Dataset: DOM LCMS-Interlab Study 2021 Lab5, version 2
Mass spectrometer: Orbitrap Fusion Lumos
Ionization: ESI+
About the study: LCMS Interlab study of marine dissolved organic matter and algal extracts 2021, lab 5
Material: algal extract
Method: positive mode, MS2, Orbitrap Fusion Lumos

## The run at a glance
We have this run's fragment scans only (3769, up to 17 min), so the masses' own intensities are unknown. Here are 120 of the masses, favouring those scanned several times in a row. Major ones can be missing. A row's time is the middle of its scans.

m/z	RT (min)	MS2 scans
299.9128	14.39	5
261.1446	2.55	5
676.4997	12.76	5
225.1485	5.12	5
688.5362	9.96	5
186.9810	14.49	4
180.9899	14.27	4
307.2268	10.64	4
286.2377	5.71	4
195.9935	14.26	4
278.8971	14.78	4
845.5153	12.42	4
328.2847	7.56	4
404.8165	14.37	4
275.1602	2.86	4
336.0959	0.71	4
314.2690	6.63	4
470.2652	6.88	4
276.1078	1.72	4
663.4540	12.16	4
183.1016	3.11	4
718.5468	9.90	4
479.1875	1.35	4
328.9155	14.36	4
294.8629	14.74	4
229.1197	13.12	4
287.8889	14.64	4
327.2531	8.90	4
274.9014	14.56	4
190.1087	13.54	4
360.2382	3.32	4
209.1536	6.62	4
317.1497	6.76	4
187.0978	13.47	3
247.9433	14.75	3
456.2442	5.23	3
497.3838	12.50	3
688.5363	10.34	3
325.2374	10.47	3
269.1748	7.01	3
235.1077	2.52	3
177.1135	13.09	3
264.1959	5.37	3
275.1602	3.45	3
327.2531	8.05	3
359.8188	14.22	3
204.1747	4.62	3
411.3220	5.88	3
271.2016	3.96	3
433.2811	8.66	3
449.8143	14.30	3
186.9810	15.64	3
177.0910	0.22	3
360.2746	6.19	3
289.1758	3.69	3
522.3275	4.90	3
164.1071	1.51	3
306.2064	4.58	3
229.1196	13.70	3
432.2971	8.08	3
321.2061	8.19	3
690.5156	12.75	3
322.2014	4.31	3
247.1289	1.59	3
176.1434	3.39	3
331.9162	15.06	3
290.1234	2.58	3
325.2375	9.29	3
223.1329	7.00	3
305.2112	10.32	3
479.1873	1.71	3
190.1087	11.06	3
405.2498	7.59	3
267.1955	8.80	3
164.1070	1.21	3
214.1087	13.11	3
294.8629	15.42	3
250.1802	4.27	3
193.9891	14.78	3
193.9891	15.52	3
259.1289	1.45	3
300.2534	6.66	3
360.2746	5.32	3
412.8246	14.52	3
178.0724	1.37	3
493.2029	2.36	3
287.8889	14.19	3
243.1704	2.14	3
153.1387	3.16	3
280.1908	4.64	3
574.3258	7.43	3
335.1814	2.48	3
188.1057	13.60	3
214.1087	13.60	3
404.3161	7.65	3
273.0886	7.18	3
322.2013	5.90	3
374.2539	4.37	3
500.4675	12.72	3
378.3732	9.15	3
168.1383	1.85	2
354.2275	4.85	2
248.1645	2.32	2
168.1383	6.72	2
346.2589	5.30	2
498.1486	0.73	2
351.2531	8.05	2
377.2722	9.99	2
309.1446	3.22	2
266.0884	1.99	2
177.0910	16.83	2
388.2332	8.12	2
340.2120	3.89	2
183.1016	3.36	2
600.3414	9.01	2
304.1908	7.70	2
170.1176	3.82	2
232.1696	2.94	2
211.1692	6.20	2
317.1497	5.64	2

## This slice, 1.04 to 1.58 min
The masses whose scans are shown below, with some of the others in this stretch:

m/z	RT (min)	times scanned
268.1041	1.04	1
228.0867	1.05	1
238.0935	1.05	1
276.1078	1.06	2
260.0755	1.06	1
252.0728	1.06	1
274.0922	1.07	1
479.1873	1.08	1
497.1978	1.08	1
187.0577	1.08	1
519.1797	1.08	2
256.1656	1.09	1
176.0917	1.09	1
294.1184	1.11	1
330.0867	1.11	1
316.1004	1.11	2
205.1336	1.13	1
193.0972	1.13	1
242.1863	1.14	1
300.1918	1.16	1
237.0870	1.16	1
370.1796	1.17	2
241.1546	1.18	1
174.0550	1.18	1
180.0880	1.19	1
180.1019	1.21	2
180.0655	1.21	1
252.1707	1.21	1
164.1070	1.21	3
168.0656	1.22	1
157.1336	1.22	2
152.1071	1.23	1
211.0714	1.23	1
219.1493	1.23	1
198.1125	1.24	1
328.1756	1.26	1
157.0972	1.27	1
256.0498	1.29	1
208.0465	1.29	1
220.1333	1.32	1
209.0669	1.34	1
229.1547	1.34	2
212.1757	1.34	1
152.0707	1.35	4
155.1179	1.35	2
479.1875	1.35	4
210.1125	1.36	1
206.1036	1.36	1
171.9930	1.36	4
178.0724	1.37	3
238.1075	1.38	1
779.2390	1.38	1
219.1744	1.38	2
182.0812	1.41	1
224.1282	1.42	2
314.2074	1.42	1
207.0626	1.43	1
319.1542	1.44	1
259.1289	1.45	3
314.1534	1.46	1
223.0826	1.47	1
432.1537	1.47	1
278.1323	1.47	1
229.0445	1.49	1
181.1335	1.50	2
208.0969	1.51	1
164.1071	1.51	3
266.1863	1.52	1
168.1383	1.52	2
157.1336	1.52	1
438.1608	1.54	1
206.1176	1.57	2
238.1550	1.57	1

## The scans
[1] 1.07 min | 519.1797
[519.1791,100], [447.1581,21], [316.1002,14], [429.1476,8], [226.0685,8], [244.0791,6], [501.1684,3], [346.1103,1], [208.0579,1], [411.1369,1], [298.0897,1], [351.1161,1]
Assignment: [M+Na]+ of C19H32N2O13, probably (NAG)(NAM)-None, CC(=O)NC1C(OC2C(CO)OC(O)C(NC(C)=O)C2OC(C)C(=O)O)OC(CO)C(O)C1O. Confidence 0.74.
Structure candidates for C19H32N2O13 [M+Na]+, most likely first: 74% (NAG)(NAM)-None, CC(=O)NC1C(OC2C(CO)OC(O)C(NC(C)=O)C2OC(C)C(=O)O)OC(CO)C(O)C1O; 10% CC(=O)NC(C=O)C(OC(C)C(=O)O)C(OC1OC(CO)C(O)C(O)C1NC(C)=O)C(O)CO; 3% beta-MurNAc-(1->4)-GlcpNAc, CC(=O)NC1C(O)OC(CO)C(OC2OC(CO)C(O)C(OC(C)C(=O)O)C2NC(C)=O)C1O; 13% not listed
Peak assignments: m/z 519.1791 precursor; m/z 501.1684 C19H30N2NaO12+ (loss of H2O); m/z 447.1581 C16H28N2NaO11+ (loss of C3H4O2); m/z 429.1476 C16H26N2NaO10+ (loss of C3H6O3); m/z 411.1369 C16H24N2NaO9+; m/z 346.1103 C12H21NNaO9+; m/z 316.1002 C11H19NNaO8+; m/z 244.0791 C8H15NNaO6+; m/z 226.0685 C8H13NNaO5+; m/z 208.0579 C8H11NNaO4+

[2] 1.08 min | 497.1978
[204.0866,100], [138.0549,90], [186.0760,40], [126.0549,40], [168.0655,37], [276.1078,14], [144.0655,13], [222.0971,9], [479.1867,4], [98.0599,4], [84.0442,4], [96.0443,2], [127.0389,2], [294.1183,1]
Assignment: Appears at about the same time as scan 1, and together they fit one molecule, C19H32N2O13, as [M+Na]+ there and [M+H]+ here. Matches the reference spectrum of (NAG)(NAM)-None. Formula C19H32N2O13, ion [M+H]+, structure CC(=O)NC1C(OC2C(CO)OC(O)C(NC(C)=O)C2OC(C)C(=O)O)OC(CO)C(O)C1O.
Peak assignments: m/z 276.1078 C11H18NO7+ (piece *C1C(CO)OC(O)C(NC(C)=O)C1OC(C)C(=O)O); m/z 204.0866 C8H14NO5+ HexNAc oxonium; m/z 186.0760 C8H12NO4+; m/z 168.0655 C8H10NO3+; m/z 144.0655 C6H10NO3+; m/z 138.0549 C7H8NO2+; m/z 126.0549 C6H8NO2+; m/z 98.0599 C5H8NO+; m/z 84.0442 C4H6NO+

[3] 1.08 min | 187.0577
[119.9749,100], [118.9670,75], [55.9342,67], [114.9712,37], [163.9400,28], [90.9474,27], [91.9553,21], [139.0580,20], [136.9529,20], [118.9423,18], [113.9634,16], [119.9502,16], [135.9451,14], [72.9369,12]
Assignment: Ion formula probably C6H12NaO5+. A better scan would help confirm this. Some main peaks are unassigned, so the spectrum may be mixed.

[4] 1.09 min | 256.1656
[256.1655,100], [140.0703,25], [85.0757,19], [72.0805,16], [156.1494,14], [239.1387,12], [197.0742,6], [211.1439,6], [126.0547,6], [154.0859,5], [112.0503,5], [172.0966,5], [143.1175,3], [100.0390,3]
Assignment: Ion formula probably C12H22N3O3+. Confidence 0.79.
Peak assignments: m/z 256.1655 precursor; m/z 239.1387 C12H19N2O3+ (loss of NH3); m/z 211.1439 C11H19N2O2+ (loss of CH3NO); m/z 172.0966 C8H14NO3+ (loss of C4H8N2); m/z 156.1494 C8H18N3+; m/z 154.0859 C8H12NO2+; m/z 143.1175 C7H15N2O+; m/z 140.0703 C7H10NO2+; m/z 126.0547 C6H8NO2+; m/z 112.0503 C4H6N3O+; m/z 100.0390 C4H6NO2+; m/z 85.0757 C4H9N2+; m/z 72.0805 C4H10N+

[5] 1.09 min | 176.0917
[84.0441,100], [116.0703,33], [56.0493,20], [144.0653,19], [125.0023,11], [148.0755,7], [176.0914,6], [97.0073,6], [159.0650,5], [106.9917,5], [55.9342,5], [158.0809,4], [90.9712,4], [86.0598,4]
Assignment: The ion is C7H14NO4+. Confidence 1.00. Likely class: Carboxylic acids and derivatives.
Peak assignments: m/z 176.0914 precursor; m/z 159.0650 C7H11O4+ (loss of NH3); m/z 158.0809 C7H12NO3+ (loss of H2O); m/z 144.0653 C6H10NO3+ (loss of CH4O); m/z 116.0703 C5H10NO2+ (loss of C2H4O2); m/z 84.0441 C4H6NO+ (loss of C3H8O3); m/z 56.0493 C3H6N+

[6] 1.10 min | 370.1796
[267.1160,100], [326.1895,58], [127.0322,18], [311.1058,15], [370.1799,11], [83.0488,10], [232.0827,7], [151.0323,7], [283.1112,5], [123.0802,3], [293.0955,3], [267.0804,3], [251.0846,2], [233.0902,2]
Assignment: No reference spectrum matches. Tentative formulas, best first: C17H28N3O4S+, score 0.63; C25H24NO2+, score 0.14. The first would be C17H27N3O4S as [M+H]+. Assuming C17H28N3O4S+: peaks explained: 326.1895 C16H28N3O2S+, 311.1058 C14H19N2O4S+, 283.1112 C13H19N2O3S+, 267.1160 C13H19N2O2S+, 151.0323 C7H7N2S+, 127.0322 C5H7N2S+, 83.0488 C5H7O+. Neutral losses: CO2 to 326.1895, C3H9N to 311.1058.

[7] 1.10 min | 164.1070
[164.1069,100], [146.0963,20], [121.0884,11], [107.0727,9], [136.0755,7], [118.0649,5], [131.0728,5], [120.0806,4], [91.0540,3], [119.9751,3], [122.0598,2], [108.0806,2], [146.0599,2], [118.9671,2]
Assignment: Ion C10H14NO+, likely [M+H]+ of C10H13NO; structure open. Confidence 0.79.
Peak assignments: m/z 164.1069 precursor; m/z 146.0963 C10H12N+ (loss of H2O); m/z 136.0755 C8H10NO+ (loss of C2H4); m/z 131.0728 C9H9N+•; m/z 122.0598 C7H8NO+ (loss of C3H6); m/z 121.0884 C8H11N+•; m/z 120.0806 C8H10N+ (loss of C2H4O); m/z 118.0649 C8H8N+ (loss of C2H6O); m/z 108.0806 C7H10N+ (loss of C3H4O); m/z 107.0727 C7H9N+•; m/z 91.0540 C7H7+ (loss of C3H7NO)

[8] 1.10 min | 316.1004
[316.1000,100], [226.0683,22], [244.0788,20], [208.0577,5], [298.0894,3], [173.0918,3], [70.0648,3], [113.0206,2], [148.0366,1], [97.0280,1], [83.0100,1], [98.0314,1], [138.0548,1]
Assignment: [M+Na]+, C11H19NO8, CC(O)=NC1C(O)OC(CO)C(O)C1OC(C)C(=O)O, N-Acetylmuramic Acid [level 2]. Class: Organic oxygen compounds > Organooxygen compounds.
Peak assignments: m/z 316.1000 precursor; m/z 298.0894 C11H17NNaO7+ (loss of H2O); m/z 244.0788 C8H15NNaO6+ (loss of C3H4O2); m/z 226.0683 C8H13NNaO5+ (loss of C3H6O3); m/z 208.0577 C8H11NNaO4+; m/z 148.0366 C6H7NNaO2+; m/z 138.0548 C7H8NO2+; m/z 113.0206 C3H6NaO3+; m/z 83.0100 C2H4NaO2+

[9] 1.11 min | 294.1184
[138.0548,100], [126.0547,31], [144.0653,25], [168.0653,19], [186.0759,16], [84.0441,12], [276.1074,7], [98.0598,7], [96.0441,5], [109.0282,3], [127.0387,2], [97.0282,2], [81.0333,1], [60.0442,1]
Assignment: Comes out with scan 8, and together they fit one molecule, C11H19NO8, as [M+Na]+ there and [M+H]+ here. C11H19NO8, seen as [M+H]+. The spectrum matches N-Acetylmuramic Acid, CC(O)=NC1C(O)OC(CO)C(O)C1OC(C)C(=O)O (MSI level 2). Belongs to Organooxygen compounds.
Peak assignments: m/z 276.1074 C11H18NO7+ (loss of H2O); m/z 186.0759 C8H12NO4+; m/z 168.0653 C8H10NO3+; m/z 144.0653 C6H10NO3+; m/z 138.0548 C7H8NO2+; m/z 127.0387 C6H7O3+; m/z 126.0547 C6H8NO2+; m/z 109.0282 C6H5O2+; m/z 98.0598 C5H8NO+; m/z 97.0282 C5H5O2+; m/z 96.0441 C5H6NO+; m/z 84.0441 C4H6NO+; m/z 81.0333 C5H5O+; m/z 60.0442 C2H6NO+

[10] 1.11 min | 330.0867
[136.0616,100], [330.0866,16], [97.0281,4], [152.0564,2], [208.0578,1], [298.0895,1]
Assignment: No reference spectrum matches. Tentative formulas, best first: C11H16N5O5S+, score 0.87. The first would be C11H15N5O5S as [M+H]+. Fragments with one fitting formula: 136.0616 C5H6N5+. Often a marker: 136.0616 (protonated adenine); isomers are possible.

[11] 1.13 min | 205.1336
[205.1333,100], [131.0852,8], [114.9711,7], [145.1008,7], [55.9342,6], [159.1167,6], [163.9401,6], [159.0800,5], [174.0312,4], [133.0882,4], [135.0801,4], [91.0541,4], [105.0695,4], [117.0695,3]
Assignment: Ion formula probably C12H17N2O+. Confidence 0.65.
Peak assignments: m/z 205.1333 precursor; m/z 159.0800 C11H11O+ (loss of CH6N2); m/z 145.1008 C11H13+ (loss of CH4N2O); m/z 135.0801 C9H11O+ (loss of C3H6N2); m/z 131.0852 C10H11+ (loss of C2H6N2O); m/z 117.0695 C9H9+ (loss of C3H8N2O); m/z 105.0695 C8H9+; m/z 91.0541 C7H7+

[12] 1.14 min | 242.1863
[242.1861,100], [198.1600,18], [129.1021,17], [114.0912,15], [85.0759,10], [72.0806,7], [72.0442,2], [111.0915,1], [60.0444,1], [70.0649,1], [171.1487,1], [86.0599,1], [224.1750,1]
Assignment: Precursor ion composition C12H24N3O2+; no structure assigned.
Peak assignments: m/z 242.1861 precursor; m/z 198.1600 C10H20N3O+ (loss of C2H4O); m/z 129.1021 C6H13N2O+; m/z 114.0912 C6H12NO+; m/z 111.0915 C6H11N2+; m/z 85.0759 C4H9N2+; m/z 72.0806 C4H10N+; m/z 72.0442 C3H6NO+; m/z 60.0444 C2H6NO+

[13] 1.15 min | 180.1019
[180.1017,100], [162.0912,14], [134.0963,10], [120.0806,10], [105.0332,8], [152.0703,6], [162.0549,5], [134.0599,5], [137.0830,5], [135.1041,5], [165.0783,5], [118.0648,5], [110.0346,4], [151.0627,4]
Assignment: Ion C10H14NO2+, likely [M+H]+ of C10H13NO2; structure open. Confidence 0.91.
Peak assignments: m/z 180.1017 precursor; m/z 165.0783 C9H11NO2+•; m/z 162.0912 C10H12NO+ (loss of H2O); m/z 152.0703 C8H10NO2+ (loss of C2H4); m/z 151.0627 C8H9NO2+•; m/z 137.0830 C8H11NO+•; m/z 135.1041 C9H13N+•; m/z 134.0963 C9H12N+ (loss of CH2O2); m/z 134.0599 C8H8NO+ (loss of C2H6O); m/z 120.0806 C8H10N+ (loss of C2H4O2); m/z 118.0648 C8H8N+ (loss of C2H6O2); m/z 105.0332 C7H5O+ (loss of C3H9NO)

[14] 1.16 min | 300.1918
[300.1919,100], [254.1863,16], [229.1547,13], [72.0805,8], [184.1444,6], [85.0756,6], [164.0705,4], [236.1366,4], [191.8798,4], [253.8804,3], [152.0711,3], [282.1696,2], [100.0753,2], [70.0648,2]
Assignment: Ion C14H26N3O4+, likely [M+H]+ of C14H25N3O4; structure open. Confidence 0.75.
Peak assignments: m/z 300.1919 precursor; m/z 254.1863 C13H24N3O2+ (loss of CH2O2); m/z 229.1547 C11H21N2O3+ (loss of C3H5NO); m/z 184.1444 C9H18N3O+; m/z 164.0705 C9H10NO2+; m/z 152.0711 C8H10NO2+; m/z 100.0753 C5H10NO+; m/z 85.0756 C4H9N2+; m/z 72.0805 C4H10N+; m/z 70.0648 C4H8N+

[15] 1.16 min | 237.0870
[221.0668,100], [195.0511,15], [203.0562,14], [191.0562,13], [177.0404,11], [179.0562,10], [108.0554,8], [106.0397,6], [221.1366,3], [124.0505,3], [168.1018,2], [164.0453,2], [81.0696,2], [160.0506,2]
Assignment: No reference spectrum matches. No confident formula. Fragments with one fitting formula: 108.0554 C5H6N3+, 106.0397 C5H4N3+.

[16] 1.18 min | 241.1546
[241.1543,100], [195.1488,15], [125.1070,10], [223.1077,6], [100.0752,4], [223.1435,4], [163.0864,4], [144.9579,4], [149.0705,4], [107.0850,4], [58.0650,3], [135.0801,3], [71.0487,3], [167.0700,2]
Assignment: Ion C12H21N2O3+, likely [M+H]+ of C12H20N2O3; structure open. Confidence 0.82.
Peak assignments: m/z 241.1543 precursor; m/z 223.1435 C12H19N2O2+ (loss of H2O); m/z 195.1488 C11H19N2O+ (loss of CH2O2); m/z 167.0700 C9H11O3+ (loss of C3H10N2); m/z 163.0864 C9H11N2O+; m/z 135.0801 C9H11O+; m/z 125.1070 C7H13N2+; m/z 107.0850 C8H11+; m/z 100.0752 C5H10NO+; m/z 71.0487 C4H7O+; m/z 58.0650 C3H8N+

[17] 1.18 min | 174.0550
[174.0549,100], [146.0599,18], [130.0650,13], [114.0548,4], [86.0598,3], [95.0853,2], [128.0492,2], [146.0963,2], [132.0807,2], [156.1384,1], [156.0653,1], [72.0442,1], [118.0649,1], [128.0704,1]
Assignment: The ion is C10H8NO2+. Confidence 1.00.
Peak assignments: m/z 174.0549 precursor; m/z 146.0599 C9H8NO+ (loss of CO); m/z 130.0650 C9H8N+ (loss of CO2); m/z 128.0492 C9H6N+ (loss of CH2O2); m/z 118.0649 C8H8N+ (loss of C2O2)

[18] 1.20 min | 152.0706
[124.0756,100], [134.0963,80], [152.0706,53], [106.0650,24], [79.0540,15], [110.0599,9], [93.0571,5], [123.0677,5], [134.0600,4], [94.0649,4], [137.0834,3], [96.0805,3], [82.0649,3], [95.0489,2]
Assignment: Ion C8H10NO2+, likely [M+H]+ of C8H9NO2; structure open. Confidence 0.92. Likely class: Pyridines and derivatives.
Peak assignments: m/z 152.0706 precursor; m/z 134.0600 C8H8NO+ (loss of H2O); m/z 124.0756 C7H10NO+ (loss of CO); m/z 110.0599 C6H8NO+ (loss of C2H2O); m/z 106.0650 C7H8N+ (loss of CH2O2); m/z 79.0540 C6H7+ (loss of C2H3NO2)

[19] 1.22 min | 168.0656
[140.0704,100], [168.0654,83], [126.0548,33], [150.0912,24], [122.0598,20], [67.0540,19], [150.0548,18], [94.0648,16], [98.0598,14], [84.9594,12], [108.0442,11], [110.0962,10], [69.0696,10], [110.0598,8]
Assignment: The ion is C8H10NO3+. Confidence 1.00.
Peak assignments: m/z 168.0654 precursor; m/z 150.0548 C8H8NO2+ (loss of H2O); m/z 140.0704 C7H10NO2+ (loss of CO); m/z 126.0548 C6H8NO2+ (loss of C2H2O); m/z 122.0598 C7H8NO+ (loss of CH2O2); m/z 110.0598 C6H8NO+ (loss of C2H2O2); m/z 108.0442 C6H6NO+ (loss of C2H4O2); m/z 98.0598 C5H8NO+ (loss of C3H2O2); m/z 94.0648 C6H8N+ (loss of C2H2O3); m/z 69.0696 C5H9+ (loss of C3HNO3); m/z 67.0540 C5H7+

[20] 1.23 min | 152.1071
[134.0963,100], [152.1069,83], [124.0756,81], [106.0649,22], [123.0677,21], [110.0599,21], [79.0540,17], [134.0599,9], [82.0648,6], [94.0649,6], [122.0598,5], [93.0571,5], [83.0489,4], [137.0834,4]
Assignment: Ion C9H14NO+, likely [M+H]+ of C9H13NO; structure open. Confidence 0.91.
Peak assignments: m/z 152.1069 precursor; m/z 134.0963 C9H12N+ (loss of H2O); m/z 124.0756 C7H10NO+ (loss of C2H4); m/z 123.0677 C7H9NO+•; m/z 122.0598 C7H8NO+ (loss of C2H6); m/z 110.0599 C6H8NO+ (loss of C3H6); m/z 106.0649 C7H8N+ (loss of C2H6O); m/z 94.0649 C6H8N+ (loss of C3H6O); m/z 83.0489 C5H7O+ (loss of C4H7N); m/z 82.0648 C5H8N+ (loss of C4H6O); m/z 79.0540 C6H7+ (loss of C3H7NO)

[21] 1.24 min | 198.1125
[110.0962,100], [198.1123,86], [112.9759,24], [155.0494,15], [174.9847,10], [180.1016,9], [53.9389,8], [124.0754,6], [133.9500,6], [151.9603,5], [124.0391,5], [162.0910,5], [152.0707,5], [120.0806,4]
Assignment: The ion is C10H16NO3+. Confidence 1.00.
Peak assignments: m/z 198.1123 precursor; m/z 180.1016 C10H14NO2+ (loss of H2O); m/z 162.0910 C10H12NO+ (loss of 2 H2O); m/z 152.0707 C8H10NO2+ (loss of C2H6O); m/z 124.0754 C7H10NO+ (loss of C3H6O2); m/z 124.0391 C6H6NO2+ (loss of C4H10O); m/z 120.0806 C8H10N+ (loss of C2H6O3); m/z 110.0962 C7H12N+ (loss of C3H4O3)

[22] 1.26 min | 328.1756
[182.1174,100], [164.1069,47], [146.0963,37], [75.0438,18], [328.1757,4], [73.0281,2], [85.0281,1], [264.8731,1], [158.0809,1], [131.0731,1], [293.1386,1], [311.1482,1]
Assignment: The ion is C16H26NO6+. Confidence 0.97.
Peak assignments: m/z 328.1757 precursor; m/z 182.1174 C10H16NO2+; m/z 164.1069 C10H14NO+; m/z 146.0963 C10H12N+; m/z 75.0438 C3H7O2+

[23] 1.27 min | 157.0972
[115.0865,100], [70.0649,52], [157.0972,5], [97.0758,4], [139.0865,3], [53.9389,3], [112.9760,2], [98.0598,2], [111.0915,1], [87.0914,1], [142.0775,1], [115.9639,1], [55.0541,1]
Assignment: Ion C7H13N2O2+, likely [M+H]+ of C7H12N2O2; structure open. Confidence 0.84.
Structure candidates for C7H12N2O2 [M+H]+, most likely first: 33% CC(=O)NC1CCCNC1=O; 67% not listed
Peak assignments: m/z 157.0972 precursor; m/z 115.0865 C5H11N2O+ (loss of C2H2O); m/z 97.0758 C5H9N2+ (loss of C2H4O2); m/z 70.0649 C4H8N+ (loss of C3H5NO2)

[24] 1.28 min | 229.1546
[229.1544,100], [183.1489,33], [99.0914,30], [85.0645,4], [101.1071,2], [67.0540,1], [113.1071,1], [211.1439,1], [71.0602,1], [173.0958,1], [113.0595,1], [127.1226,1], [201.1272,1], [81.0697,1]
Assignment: Ion C11H21N2O3+, likely [M+H]+ of C11H20N2O3; structure open. Confidence 0.94.
Peak assignments: m/z 229.1544 precursor; m/z 183.1489 C10H19N2O+ (loss of CH2O2); m/z 101.1071 C5H13N2+; m/z 99.0914 C5H11N2+; m/z 85.0645 C5H9O+; m/z 67.0540 C5H7+

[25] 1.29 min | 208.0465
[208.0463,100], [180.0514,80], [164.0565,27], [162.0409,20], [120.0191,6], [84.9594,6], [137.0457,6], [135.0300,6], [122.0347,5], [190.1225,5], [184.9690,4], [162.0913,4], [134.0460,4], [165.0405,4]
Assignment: C7H5N5O3, [M+H]+: Pterin-6-carboxylic acid or an isomer (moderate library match). Nc1nc(=O)c2nc(C(=O)O)cnc2[nH]1.
Peak assignments: m/z 208.0463 precursor; m/z 180.0514 C6H6N5O2+ (loss of CO); m/z 165.0405 C6H5N4O2+ (loss of HNCO); m/z 164.0565 C6H6N5O+ (loss of CO2); m/z 162.0409 C6H4N5O+ (loss of CH2O2); m/z 137.0457 C5H5N4O+ (loss of C2HNO2); m/z 135.0300 C5H3N4O+ (loss of C2H3NO2); m/z 134.0460 C5H4N5+ (loss of C2H2O3); m/z 122.0347 C5H4N3O+ (loss of C2H2N2O2)

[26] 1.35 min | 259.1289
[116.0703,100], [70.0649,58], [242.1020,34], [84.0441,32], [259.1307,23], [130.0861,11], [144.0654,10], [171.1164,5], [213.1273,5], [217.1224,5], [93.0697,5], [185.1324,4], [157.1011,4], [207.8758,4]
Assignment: Ion C11H19N2O5+, likely [M+H]+ of C11H18N2O5; structure open. Confidence 0.96.
Peak assignments: m/z 259.1307 precursor; m/z 242.1020 C11H16NO5+ (loss of NH3); m/z 144.0654 C6H10NO3+; m/z 130.0861 C6H12NO2+; m/z 116.0703 C5H10NO2+; m/z 93.0697 C7H9+; m/z 84.0441 C4H6NO+; m/z 70.0649 C4H8N+

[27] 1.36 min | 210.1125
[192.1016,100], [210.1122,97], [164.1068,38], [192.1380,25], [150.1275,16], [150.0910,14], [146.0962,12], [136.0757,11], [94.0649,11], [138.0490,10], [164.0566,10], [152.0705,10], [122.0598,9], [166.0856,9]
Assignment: The ion is C11H16NO3+. Confidence 0.99.
Peak assignments: m/z 210.1122 precursor; m/z 192.1016 C11H14NO2+ (loss of H2O); m/z 166.0856 C9H12NO2+ (loss of C2H4O); m/z 164.1068 C10H14NO+ (loss of CH2O2); m/z 152.0705 C8H10NO2+ (loss of C3H6O); m/z 150.0910 C9H12NO+ (loss of C2H4O2); m/z 146.0962 C10H12N+ (loss of CH2O2 + H2O); m/z 136.0757 C8H10NO+ (loss of C3H6O2); m/z 122.0598 C7H8NO+ (loss of C4H8O2); m/z 94.0649 C6H8N+

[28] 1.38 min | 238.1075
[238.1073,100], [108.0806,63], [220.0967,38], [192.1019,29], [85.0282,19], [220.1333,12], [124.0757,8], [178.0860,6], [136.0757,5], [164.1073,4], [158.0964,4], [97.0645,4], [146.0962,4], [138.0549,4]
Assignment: The ion is C12H16NO4+. Confidence 0.99.
Peak assignments: m/z 238.1073 precursor; m/z 220.0967 C12H14NO3+ (loss of H2O); m/z 192.1019 C11H14NO2+ (loss of CH2O2); m/z 178.0860 C10H12NO2+ (loss of C2H4O2); m/z 164.1073 C10H14NO+ (loss of C2H2O3); m/z 158.0964 C11H12N+ (loss of CH4O4); m/z 146.0962 C10H12N+ (loss of C2H4O4); m/z 138.0549 C7H8NO2+; m/z 136.0757 C8H10NO+; m/z 124.0757 C7H10NO+; m/z 108.0806 C7H10N+; m/z 97.0645 C6H9O+; m/z 85.0282 C4H5O2+

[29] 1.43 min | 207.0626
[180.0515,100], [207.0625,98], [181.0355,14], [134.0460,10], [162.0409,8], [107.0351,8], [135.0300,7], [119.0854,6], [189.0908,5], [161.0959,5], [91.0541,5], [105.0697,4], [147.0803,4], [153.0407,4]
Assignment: Ion C7H7N6O2+, likely [M+H]+ of C7H6N6O2; structure open. Confidence 0.99. Likely class: Pteridines and derivatives.
Structure candidates for C7H6N6O2 [M+H]+, most likely first: 8% 2-amino-4-oxo-3H-pteridine-7-carboxamide, NC(=O)c1cnc2c(=O)[nH]c(N)nc2n1; 8% NC(=O)c1cnc2[nH]c(N)nc(=O)c2n1 (in silico); 84% not listed
Peak assignments: m/z 207.0625 precursor; m/z 180.0515 C6H6N5O2+ (loss of HCN); m/z 162.0409 C6H4N5O+ (loss of CH3NO); m/z 153.0407 C5H5N4O2+ (loss of C2H2N2); m/z 135.0300 C5H3N4O+ (loss of C2H4N2O); m/z 134.0460 C5H4N5+ (loss of C2H3NO2); m/z 107.0351 C4H3N4+

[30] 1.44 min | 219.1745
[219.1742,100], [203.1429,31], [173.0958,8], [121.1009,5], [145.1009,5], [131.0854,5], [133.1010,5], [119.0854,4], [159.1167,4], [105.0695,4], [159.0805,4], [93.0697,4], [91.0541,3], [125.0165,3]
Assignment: The ion is C15H23O+. Confidence 1.00.
Peak assignments: m/z 219.1742 precursor; m/z 203.1429 C14H19O+ (loss of CH4); m/z 159.1167 C12H15+ (loss of C3H8O); m/z 145.1009 C11H13+ (loss of C4H10O); m/z 133.1010 C10H13+ (loss of C5H10O); m/z 131.0854 C10H11+ (loss of C5H12O); m/z 121.1009 C9H13+ (loss of C6H10O); m/z 119.0854 C9H11+; m/z 105.0695 C8H9+; m/z 93.0697 C7H9+; m/z 91.0541 C7H7+

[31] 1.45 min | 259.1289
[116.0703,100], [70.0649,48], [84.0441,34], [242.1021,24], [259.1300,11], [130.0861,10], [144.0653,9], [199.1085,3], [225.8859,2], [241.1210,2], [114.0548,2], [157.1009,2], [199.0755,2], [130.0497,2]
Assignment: Ion C11H19N2O5+, likely [M+H]+ of C11H18N2O5; structure open. Confidence 0.98. Likely class: Carboxylic acids and derivatives.
Peak assignments: m/z 259.1300 precursor; m/z 242.1021 C11H16NO5+ (loss of NH3); m/z 144.0653 C6H10NO3+; m/z 130.0861 C6H12NO2+; m/z 116.0703 C5H10NO2+; m/z 84.0441 C4H6NO+; m/z 70.0649 C4H8N+

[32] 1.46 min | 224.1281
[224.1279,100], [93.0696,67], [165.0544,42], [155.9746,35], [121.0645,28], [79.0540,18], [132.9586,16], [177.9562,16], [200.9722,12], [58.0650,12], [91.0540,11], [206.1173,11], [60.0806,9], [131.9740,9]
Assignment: The ion is C12H18NO3+. Confidence 1.00.
Peak assignments: m/z 224.1279 precursor; m/z 206.1173 C12H16NO2+ (loss of H2O); m/z 165.0544 C9H9O3+ (loss of C3H9N); m/z 121.0645 C8H9O+; m/z 93.0696 C7H9+; m/z 91.0540 C7H7+; m/z 79.0540 C6H7+; m/z 60.0806 C3H10N+; m/z 58.0650 C3H8N+

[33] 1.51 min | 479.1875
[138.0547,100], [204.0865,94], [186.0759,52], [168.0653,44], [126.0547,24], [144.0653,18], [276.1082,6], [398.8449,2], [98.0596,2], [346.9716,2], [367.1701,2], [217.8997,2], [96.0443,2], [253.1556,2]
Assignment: [M+H-H2O]+ of C19H32N2O13; probably (NAG)(NAM)-None, CC(=O)NC1C(OC2C(CO)OC(O)C(NC(C)=O)C2OC(C)C(=O)O)OC(CO)C(O)C1O or a near isomer. Confidence 0.82. Likely class: Organooxygen compounds.
Structure candidates, most likely first: 48% (NAG)(NAM)-None, CC(=O)NC1C(OC2C(CO)OC(O)C(NC(C)=O)C2OC(C)C(=O)O)OC(CO)C(O)C1O as [M+H-H2O]+; 7% (NAG)(anNAM)-None, CC(=O)NC1C(OC2C3COC(O3)C(NC(C)=O)C2OC(C)C(=O)O)OC(CO)C(O)C1O as [M+H]+; 7% beta-MurNAc-(1->4)-GlcpNAc, CC(=O)NC1C(O)OC(CO)C(OC2OC(CO)C(O)C(OC(C)C(=O)O)C2NC(C)=O)C1O as [M+H-H2O]+; 3% CC(=O)NC1C(OC(=O)C(C)OC2C(O)C(CO)OC(O)C2NC(C)=O)OC(CO)C(O)C1O as [M+H-H2O]+; 35% not listed
Peak assignments: m/z 204.0865 C8H14NO5+; m/z 186.0759 C8H12NO4+; m/z 168.0653 C8H10NO3+; m/z 144.0653 C6H10NO3+; m/z 138.0547 C7H8NO2+; m/z 126.0547 C6H8NO2+

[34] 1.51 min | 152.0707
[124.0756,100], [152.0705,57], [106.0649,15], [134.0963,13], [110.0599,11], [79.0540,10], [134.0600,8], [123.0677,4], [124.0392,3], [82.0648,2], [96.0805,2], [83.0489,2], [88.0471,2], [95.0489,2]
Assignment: The ion is C8H10NO2+. Confidence 1.00.
Peak assignments: m/z 152.0705 precursor; m/z 134.0600 C8H8NO+ (loss of H2O); m/z 124.0756 C7H10NO+ (loss of CO); m/z 110.0599 C6H8NO+ (loss of C2H2O); m/z 106.0649 C7H8N+ (loss of CH2O2); m/z 79.0540 C6H7+ (loss of C2H3NO2)

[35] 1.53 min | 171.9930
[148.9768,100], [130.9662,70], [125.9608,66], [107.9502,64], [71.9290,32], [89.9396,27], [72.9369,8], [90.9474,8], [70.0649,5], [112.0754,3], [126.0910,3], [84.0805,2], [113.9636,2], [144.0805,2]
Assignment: Reads as inorganic or metal-containing ion. Confidence 0.80.

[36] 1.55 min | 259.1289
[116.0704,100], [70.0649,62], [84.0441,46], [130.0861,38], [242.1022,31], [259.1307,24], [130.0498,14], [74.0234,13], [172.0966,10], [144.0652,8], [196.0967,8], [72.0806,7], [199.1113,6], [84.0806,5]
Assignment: Ion C11H19N2O5+, likely [M+H]+ of C11H18N2O5; structure open. Confidence 0.97. Likely class: Carboxylic acids and derivatives.
Peak assignments: m/z 259.1307 precursor; m/z 242.1022 C11H16NO5+ (loss of NH3); m/z 196.0967 C10H14NO3+ (loss of CH5NO2); m/z 172.0966 C8H14NO3+ (loss of C3H5NO2); m/z 144.0652 C6H10NO3+; m/z 130.0861 C6H12NO2+; m/z 130.0498 C5H8NO3+; m/z 116.0704 C5H10NO2+; m/z 84.0806 C5H10N+; m/z 84.0441 C4H6NO+; m/z 74.0234 C2H4NO2+; m/z 72.0806 C4H10N+; m/z 70.0649 C4H8N+

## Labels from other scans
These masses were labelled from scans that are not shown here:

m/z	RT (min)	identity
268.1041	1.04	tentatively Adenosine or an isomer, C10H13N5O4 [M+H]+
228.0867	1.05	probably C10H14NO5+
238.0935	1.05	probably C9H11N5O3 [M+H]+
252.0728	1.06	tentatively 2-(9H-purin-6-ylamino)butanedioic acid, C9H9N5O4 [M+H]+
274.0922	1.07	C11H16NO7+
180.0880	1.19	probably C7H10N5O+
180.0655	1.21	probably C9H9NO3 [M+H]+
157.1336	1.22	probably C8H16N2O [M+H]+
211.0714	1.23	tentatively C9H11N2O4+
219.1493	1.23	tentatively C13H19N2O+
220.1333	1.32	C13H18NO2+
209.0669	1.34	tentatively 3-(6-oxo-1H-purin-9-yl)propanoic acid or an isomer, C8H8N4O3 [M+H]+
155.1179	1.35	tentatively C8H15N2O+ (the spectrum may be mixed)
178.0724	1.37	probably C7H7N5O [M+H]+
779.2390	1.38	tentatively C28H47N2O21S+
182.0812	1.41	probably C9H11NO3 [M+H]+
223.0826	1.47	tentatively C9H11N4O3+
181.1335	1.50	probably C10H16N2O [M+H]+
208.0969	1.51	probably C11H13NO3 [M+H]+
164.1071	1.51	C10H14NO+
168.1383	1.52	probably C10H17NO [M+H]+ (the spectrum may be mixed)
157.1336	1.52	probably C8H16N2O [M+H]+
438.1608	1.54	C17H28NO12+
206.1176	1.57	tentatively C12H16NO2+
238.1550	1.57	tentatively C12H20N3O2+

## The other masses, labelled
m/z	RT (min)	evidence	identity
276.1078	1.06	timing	probably [M+H-H2O]+ of the molecule that gives 294.1184 (putatively N-Acetylmuramic Acid)
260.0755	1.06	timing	probably [M+Na]+ of the molecule that gives 238.0935 (C9H11N5O3)
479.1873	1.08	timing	probably [M+H-H2O]+ of the molecule that gives 497.1978 (putatively (NAG)(NAM)-None)
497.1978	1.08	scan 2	putatively (NAG)(NAM)-None, C19H32N2O13 [M+H]+
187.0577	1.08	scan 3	tentatively C6H12NaO5+ (the spectrum may be mixed)
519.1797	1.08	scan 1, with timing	probably [M+Na]+ of the molecule that gives 497.1978 (putatively (NAG)(NAM)-None)
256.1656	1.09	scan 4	tentatively C12H22N3O3+
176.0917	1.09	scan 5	C7H14NO4+
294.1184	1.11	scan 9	putatively N-Acetylmuramic Acid, C11H19NO8 [M+H]+
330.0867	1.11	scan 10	unknown
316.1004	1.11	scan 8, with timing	probably [M+Na]+ of the molecule that gives 294.1184 (putatively N-Acetylmuramic Acid)
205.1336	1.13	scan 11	tentatively C12H17N2O+
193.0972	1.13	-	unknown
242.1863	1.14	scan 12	C12H24N3O2+
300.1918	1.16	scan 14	probably C14H25N3O4 [M+H]+
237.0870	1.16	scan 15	unknown
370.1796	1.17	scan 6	unknown
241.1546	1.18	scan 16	probably C12H20N2O3 [M+H]+
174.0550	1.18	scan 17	C10H8NO2+
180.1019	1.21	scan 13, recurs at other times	probably C10H13NO2 [M+H]+ (perhaps background, or a peak's tail)
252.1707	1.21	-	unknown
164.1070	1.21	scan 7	probably C10H13NO [M+H]+
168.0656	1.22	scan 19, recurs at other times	C8H10NO3+ (perhaps background, or a peak's tail)
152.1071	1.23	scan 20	probably C9H13NO [M+H]+
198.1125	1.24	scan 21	C10H16NO3+
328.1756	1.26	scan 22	C16H26NO6+
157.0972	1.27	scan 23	probably C7H12N2O2 [M+H]+
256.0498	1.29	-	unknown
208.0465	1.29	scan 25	tentatively Pterin-6-carboxylic acid or an isomer, C7H5N5O3 [M+H]+
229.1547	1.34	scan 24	probably C11H20N2O3 [M+H]+
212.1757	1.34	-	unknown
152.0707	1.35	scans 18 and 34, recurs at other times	probably C8H9NO2 [M+H]+ (perhaps background, or a peak's tail)
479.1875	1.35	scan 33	likely (NAG)(NAM)-None or an isomer, C19H32N2O13 [M+H-H2O]+
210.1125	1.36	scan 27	C11H16NO3+
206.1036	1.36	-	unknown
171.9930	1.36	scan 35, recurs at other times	probably an inorganic or metal-containing ion (perhaps background, or a peak's tail)
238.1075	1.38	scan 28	C12H16NO4+
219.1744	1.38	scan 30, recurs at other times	C15H23O+ (perhaps background, or a peak's tail)
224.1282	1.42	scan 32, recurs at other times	C12H18NO3+ (perhaps background, or a peak's tail)
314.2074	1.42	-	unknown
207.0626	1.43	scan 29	probably C7H6N6O2 [M+H]+
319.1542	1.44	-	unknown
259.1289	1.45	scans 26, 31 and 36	probably C11H18N2O5 [M+H]+
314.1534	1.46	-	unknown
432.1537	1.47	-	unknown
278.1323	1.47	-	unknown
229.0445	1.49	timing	probably [M+Na]+ of the molecule that gives 207.0626 (C7H6N6O2)
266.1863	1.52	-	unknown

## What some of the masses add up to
- At 1.05 min, 2 masses probably come from one molecule, C9H11N5O3: 238.0935 [M+H]+ and 260.0755 [M+Na]+.
- At 1.08 min, 3 masses probably come from one molecule, putatively (NAG)(NAM)-None (C19H32N2O13): 497.1978 [M+H]+, 519.1797 [M+Na]+ and 479.1873 [M+H-H2O]+.
- At 1.11 min, 3 masses probably come from one molecule, putatively N-Acetylmuramic Acid (C11H19NO8): 294.1184 [M+H]+, 316.1004 [M+Na]+ and 276.1078 [M+H-H2O]+.
- At 1.43 min, 2 masses probably come from one molecule, C7H6N6O2: 207.0626 [M+H]+ and 229.0445 [M+Na]+.